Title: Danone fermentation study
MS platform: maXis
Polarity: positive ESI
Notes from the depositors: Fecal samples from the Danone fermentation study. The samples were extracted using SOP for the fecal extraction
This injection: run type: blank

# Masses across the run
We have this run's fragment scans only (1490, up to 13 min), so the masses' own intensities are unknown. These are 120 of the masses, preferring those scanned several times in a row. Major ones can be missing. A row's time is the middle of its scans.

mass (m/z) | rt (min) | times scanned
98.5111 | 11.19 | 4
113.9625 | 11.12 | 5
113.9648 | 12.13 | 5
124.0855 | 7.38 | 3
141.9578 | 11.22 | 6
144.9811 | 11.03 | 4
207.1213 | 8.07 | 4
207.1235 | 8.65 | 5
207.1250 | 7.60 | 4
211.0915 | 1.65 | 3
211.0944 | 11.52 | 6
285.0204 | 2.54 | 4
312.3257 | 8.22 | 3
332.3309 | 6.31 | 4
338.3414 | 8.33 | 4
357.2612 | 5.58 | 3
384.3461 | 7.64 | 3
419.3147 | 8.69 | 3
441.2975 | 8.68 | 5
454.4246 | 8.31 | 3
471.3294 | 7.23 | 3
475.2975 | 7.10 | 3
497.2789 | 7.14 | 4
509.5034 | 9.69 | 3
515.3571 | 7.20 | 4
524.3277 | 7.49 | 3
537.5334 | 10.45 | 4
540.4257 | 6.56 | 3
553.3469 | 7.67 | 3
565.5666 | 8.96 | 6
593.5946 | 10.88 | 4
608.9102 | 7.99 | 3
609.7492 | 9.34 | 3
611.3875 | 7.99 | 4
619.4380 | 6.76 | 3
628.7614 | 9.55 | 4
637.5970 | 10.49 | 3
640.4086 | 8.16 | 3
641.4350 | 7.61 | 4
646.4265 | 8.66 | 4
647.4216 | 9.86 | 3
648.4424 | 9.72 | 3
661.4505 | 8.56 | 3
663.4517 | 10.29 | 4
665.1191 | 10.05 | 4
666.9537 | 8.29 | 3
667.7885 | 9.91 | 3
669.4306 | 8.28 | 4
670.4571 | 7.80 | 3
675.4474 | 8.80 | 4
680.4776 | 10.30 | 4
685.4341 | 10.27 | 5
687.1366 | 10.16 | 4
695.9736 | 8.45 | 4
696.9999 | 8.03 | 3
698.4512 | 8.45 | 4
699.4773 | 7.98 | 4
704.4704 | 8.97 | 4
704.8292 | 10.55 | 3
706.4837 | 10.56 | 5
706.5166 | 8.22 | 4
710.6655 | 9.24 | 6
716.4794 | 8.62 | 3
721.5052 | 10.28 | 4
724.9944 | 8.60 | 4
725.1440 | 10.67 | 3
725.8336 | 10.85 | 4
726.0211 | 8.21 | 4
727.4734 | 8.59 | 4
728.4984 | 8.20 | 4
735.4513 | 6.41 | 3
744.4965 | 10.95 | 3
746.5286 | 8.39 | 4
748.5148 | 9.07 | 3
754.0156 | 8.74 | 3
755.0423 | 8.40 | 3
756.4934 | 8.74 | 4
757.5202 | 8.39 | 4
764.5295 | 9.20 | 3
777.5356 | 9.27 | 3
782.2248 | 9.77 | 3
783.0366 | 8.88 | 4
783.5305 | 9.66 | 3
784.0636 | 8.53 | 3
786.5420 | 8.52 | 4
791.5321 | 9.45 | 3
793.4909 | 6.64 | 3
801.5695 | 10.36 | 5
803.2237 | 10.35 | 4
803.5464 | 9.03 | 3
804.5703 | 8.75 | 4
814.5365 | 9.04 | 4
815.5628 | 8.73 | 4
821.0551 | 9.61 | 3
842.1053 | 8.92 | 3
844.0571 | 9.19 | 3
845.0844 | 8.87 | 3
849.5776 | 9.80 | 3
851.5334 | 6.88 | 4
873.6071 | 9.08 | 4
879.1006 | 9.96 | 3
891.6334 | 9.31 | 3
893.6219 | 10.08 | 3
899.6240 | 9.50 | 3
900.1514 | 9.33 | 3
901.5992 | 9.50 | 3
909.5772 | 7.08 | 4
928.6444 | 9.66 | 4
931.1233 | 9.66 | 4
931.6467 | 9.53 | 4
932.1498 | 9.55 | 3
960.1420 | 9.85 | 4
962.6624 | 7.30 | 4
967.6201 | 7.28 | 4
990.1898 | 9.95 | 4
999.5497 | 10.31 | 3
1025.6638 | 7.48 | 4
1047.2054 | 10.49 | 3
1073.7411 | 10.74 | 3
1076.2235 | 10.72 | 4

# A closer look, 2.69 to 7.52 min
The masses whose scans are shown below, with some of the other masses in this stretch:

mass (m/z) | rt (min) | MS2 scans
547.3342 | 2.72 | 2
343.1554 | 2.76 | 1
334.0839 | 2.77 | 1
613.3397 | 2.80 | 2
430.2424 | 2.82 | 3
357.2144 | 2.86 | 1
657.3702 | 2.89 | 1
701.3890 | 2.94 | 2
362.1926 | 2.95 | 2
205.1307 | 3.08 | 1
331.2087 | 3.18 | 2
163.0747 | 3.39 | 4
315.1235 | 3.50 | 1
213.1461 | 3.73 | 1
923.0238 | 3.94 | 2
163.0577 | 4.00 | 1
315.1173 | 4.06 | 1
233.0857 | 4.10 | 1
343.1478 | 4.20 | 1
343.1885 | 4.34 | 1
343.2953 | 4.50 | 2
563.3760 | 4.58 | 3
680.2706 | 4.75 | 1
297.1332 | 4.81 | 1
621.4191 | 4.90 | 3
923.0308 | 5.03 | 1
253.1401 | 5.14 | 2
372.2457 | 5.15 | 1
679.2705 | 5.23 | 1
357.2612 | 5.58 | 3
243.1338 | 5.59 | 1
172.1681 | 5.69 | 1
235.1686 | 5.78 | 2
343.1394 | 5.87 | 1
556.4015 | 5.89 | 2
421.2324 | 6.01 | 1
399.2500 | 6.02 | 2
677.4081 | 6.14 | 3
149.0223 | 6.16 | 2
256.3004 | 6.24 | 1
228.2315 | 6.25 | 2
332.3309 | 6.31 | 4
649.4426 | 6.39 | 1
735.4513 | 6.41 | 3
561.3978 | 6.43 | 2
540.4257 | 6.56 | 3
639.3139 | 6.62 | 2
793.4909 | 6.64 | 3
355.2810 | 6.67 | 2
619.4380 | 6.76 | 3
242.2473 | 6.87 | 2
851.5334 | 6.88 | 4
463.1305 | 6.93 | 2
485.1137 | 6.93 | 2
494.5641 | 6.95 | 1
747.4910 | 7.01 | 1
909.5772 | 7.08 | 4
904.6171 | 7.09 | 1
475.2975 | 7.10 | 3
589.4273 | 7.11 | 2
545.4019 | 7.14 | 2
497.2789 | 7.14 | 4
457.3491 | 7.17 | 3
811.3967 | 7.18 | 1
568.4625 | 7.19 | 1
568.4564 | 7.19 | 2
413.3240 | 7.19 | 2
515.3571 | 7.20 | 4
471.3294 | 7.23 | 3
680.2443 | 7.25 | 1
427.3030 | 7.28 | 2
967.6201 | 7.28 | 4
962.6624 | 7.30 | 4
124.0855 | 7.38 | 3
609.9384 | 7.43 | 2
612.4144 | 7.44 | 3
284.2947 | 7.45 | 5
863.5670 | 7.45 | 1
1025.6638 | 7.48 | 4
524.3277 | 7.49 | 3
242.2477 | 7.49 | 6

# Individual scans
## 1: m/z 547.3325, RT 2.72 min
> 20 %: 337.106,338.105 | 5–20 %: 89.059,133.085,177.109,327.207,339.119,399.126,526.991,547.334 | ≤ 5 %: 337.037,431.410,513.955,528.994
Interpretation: Ion formula C24H51O13+; adduct and structure open. This scan alone may not settle the call. Much of the strong signal is not assigned to this ion.

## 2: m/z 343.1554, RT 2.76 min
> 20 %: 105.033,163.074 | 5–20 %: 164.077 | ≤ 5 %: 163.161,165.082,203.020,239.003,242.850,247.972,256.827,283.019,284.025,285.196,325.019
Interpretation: Ion formula C20H23O5+; adduct and structure open. This scan alone may not settle the call.

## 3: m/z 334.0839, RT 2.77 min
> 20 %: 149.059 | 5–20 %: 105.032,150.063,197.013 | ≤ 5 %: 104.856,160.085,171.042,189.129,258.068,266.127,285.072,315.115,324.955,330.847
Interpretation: Tentative composition C21H13NNaO2+. This ion alone may not settle the call.

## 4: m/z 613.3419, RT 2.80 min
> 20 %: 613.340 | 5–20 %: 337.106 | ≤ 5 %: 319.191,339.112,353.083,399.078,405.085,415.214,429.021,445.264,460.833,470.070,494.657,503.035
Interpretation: Tentative composition C26H54NaO14+. This ion alone may not settle the call.

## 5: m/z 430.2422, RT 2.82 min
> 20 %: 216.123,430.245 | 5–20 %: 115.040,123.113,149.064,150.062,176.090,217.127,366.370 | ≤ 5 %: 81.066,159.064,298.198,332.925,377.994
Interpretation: Ion formula C21H36NO8+; adduct and structure open. This scan alone may not settle the call.

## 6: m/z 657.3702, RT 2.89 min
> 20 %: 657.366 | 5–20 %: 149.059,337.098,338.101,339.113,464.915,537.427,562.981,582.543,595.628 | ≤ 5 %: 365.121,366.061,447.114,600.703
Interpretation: Tentative composition C28H58NaO15+. This ion alone may not settle the call.

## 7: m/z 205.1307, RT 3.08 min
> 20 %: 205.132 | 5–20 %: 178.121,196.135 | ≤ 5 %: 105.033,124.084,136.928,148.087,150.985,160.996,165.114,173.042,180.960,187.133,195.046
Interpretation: Ion formula C10H18N2NaO+; adduct and structure open. This scan alone may not settle the call.

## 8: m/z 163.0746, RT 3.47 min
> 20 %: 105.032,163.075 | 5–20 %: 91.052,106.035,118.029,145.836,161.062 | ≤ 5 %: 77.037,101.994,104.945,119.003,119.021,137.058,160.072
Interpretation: Tentative composition C10H11O2+. This scan alone may not settle the call.

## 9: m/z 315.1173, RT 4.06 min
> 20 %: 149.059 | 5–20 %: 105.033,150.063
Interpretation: Tentative formulas, best first: C13H19N2O7+ 0.10.

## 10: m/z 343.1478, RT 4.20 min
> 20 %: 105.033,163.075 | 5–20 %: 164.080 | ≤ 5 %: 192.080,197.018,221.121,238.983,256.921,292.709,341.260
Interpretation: Tentative formulas, best first: C13H24N2NaO7+ 0.08.

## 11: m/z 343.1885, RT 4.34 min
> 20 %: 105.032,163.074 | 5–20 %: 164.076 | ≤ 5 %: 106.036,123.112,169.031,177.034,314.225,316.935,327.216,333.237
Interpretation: Ion formula C21H27O4+; adduct and structure open. This scan alone may not settle the call. Much of the strong signal is not assigned to this ion.

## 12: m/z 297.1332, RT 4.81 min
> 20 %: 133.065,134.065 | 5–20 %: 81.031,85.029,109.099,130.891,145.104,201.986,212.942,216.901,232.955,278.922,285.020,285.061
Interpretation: Tentative composition C15H21O6+. Confidence 0.60.
Peak assignments: 85.029 C4H5O2+; 133.065 C9H9O+

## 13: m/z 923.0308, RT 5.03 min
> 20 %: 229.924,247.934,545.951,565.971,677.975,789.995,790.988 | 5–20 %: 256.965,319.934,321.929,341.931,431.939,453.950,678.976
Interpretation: Precursor loses C5H8O4 to 790.988.

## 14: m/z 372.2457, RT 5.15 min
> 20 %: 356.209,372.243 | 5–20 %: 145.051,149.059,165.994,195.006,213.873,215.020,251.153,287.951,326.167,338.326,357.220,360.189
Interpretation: Ion formula C25H30N3+; adduct and structure open. This scan alone may not settle the call.

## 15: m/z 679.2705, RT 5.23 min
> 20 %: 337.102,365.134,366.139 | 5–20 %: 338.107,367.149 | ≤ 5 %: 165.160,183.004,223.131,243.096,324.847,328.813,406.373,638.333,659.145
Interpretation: Tentative formulas, best first: C32H43N2O14+ 0.08.

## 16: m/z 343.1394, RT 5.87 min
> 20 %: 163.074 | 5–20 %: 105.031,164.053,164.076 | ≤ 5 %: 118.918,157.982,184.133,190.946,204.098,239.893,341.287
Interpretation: Tentative formulas, best first: C17H19N4O4+ 0.20.

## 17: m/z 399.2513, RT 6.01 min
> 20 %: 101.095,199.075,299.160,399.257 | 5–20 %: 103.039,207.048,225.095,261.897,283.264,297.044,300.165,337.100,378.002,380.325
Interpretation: By mass alone: 103.039 C4H7O3+. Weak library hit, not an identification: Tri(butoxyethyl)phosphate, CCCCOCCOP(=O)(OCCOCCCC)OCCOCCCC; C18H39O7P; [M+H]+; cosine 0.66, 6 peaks.

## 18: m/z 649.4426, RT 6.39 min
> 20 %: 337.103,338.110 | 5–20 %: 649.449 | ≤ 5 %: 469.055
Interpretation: Tentative formulas, best first: C36H61N2O8+ 0.14.

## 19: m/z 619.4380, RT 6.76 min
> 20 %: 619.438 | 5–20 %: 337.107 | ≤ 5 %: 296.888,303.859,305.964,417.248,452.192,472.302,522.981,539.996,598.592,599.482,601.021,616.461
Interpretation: Tentative composition C31H64NaO10+. This ion alone may not settle the call.

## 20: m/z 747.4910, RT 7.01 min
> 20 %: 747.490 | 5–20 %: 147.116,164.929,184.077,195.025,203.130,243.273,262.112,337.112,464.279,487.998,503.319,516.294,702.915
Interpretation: A weak lead: PS 32:3, C38H68NO10P, [M+NH4]+.

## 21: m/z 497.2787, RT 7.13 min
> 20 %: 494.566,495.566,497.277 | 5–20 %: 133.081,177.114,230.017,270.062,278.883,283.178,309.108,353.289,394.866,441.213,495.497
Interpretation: Ion formula C28H43NaO4P+; adduct and structure open. This ion alone may not settle the call. Much of the strong signal is not assigned to this ion.

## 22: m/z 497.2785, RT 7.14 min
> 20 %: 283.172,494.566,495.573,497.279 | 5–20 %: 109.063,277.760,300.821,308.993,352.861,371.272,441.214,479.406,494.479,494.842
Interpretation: Tentative composition C28H43NaO4P+. This ion alone may not settle the call. Much of the strong signal is not assigned to this ion.

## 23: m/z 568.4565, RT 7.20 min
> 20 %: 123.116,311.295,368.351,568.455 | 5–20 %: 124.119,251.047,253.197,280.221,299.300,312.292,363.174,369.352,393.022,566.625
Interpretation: Tentative composition C33H62NO6+. This scan alone may not settle the call.

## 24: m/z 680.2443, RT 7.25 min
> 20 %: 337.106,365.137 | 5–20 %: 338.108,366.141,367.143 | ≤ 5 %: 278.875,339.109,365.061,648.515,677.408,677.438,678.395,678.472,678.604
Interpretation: Tentative composition C35H35N8O5S+. What was isolated is the M+1 isotope of that ion. Confidence 0.53.

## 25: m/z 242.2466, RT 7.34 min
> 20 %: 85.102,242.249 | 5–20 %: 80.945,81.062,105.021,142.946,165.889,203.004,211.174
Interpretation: Tentative composition C15H32NO+. This scan alone may not settle the call.

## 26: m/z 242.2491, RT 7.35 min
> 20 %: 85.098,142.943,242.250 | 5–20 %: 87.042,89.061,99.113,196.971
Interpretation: Tentative composition C15H32NO+. This scan alone may not settle the call.

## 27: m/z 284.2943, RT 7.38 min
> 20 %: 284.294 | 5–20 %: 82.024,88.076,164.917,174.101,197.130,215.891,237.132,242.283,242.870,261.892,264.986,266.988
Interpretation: C18H38NO+; most likely C18H37NO as [M+H]+. No structure assigned.

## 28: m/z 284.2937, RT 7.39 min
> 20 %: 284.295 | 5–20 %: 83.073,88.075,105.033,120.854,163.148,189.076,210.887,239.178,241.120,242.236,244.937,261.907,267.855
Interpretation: Ion formula C18H38NO+; adduct and structure open. This scan alone may not settle the call.

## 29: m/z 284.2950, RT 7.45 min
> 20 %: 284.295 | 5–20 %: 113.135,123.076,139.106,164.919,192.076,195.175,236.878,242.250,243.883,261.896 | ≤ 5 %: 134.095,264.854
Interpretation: Tentative composition C18H38NO+.

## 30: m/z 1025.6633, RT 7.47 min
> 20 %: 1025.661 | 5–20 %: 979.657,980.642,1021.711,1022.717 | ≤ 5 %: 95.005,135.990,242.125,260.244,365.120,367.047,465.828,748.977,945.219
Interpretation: Precursor loses CH3NO to 980.642, CH2O2 to 979.657.

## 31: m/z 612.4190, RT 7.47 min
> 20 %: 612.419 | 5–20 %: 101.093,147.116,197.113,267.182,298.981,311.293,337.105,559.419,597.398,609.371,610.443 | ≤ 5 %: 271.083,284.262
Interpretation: Tentative composition C35H59NNaO6+. This ion alone may not settle the call.

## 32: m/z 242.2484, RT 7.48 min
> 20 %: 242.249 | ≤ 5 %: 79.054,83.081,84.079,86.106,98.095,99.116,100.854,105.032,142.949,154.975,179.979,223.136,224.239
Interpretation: Tentative composition C15H32NO+.

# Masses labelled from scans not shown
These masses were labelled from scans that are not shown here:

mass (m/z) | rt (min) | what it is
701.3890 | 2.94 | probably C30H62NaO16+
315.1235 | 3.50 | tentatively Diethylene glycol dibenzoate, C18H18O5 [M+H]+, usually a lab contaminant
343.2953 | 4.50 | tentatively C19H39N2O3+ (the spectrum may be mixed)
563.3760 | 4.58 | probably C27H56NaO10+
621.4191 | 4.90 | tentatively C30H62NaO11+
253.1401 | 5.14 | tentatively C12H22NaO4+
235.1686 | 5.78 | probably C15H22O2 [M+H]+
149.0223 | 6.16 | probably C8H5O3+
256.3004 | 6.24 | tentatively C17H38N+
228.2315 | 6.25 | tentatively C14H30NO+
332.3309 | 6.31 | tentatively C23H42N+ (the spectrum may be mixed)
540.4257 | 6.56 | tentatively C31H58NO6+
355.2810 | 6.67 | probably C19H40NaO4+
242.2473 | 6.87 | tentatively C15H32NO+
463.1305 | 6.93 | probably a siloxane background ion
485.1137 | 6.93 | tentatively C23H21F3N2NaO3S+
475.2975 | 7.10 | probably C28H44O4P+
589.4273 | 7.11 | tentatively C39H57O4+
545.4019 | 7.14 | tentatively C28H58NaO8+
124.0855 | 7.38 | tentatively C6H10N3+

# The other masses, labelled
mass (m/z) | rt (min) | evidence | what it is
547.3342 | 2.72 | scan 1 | probably C24H51O13+ (the spectrum may be mixed)
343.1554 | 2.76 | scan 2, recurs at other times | probably C20H23O5+ (perhaps background, or a peak's tail)
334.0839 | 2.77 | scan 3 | tentatively C21H13NNaO2+
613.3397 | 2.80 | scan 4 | tentatively C26H54NaO14+
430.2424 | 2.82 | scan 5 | probably C21H36NO8+
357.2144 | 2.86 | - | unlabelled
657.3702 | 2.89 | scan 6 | tentatively C28H58NaO15+
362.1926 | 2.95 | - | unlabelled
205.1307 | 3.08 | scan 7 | probably C10H18N2NaO+
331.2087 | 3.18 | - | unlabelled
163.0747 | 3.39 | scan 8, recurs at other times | tentatively C10H11O2+ (perhaps background, or a peak's tail)
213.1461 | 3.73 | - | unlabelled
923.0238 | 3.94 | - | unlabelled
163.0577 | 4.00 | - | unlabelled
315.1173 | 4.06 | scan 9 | unlabelled
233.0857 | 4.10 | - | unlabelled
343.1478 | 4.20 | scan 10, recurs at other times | unlabelled (perhaps background, or a peak's tail)
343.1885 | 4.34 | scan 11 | probably C21H27O4+ (the spectrum may be mixed)
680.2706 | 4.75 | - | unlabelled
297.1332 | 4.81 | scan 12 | tentatively C15H21O6+
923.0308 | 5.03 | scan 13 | unlabelled
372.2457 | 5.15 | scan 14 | probably C25H30N3+
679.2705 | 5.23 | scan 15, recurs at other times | unlabelled (perhaps background, or a peak's tail)
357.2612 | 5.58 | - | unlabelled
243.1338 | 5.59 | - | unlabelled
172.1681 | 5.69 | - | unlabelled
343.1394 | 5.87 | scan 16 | unlabelled
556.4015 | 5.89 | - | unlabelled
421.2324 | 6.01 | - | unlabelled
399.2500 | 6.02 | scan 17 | unlabelled
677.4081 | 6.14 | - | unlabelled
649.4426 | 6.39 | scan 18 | unlabelled
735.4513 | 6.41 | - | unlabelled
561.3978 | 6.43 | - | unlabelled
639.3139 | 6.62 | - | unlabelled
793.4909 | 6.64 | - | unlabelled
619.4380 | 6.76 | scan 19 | tentatively C31H64NaO10+
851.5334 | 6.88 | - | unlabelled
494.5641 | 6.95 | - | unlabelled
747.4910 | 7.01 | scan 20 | tentatively PS 32:3, C38H68NO10P [M+NH4]+
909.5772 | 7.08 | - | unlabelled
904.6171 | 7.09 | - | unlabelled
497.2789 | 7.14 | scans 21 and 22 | probably C28H43NaO4P+ (the spectrum may be mixed)
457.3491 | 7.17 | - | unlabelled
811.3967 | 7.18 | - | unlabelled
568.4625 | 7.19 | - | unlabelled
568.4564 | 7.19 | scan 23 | tentatively C33H62NO6+
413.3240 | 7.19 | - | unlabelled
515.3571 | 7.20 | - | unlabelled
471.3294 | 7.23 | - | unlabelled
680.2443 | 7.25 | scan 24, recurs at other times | perhaps an isotope peak of C35H35N8O5S+ (perhaps background, or a peak's tail)
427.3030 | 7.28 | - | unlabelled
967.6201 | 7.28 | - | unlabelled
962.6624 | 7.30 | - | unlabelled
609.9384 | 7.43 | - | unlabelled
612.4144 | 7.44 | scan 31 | tentatively C35H59NNaO6+
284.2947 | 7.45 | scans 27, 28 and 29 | probably C18H37NO [M+H]+
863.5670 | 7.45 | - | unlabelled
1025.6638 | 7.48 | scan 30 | unlabelled
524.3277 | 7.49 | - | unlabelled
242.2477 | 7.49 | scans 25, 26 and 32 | tentatively C15H32NO+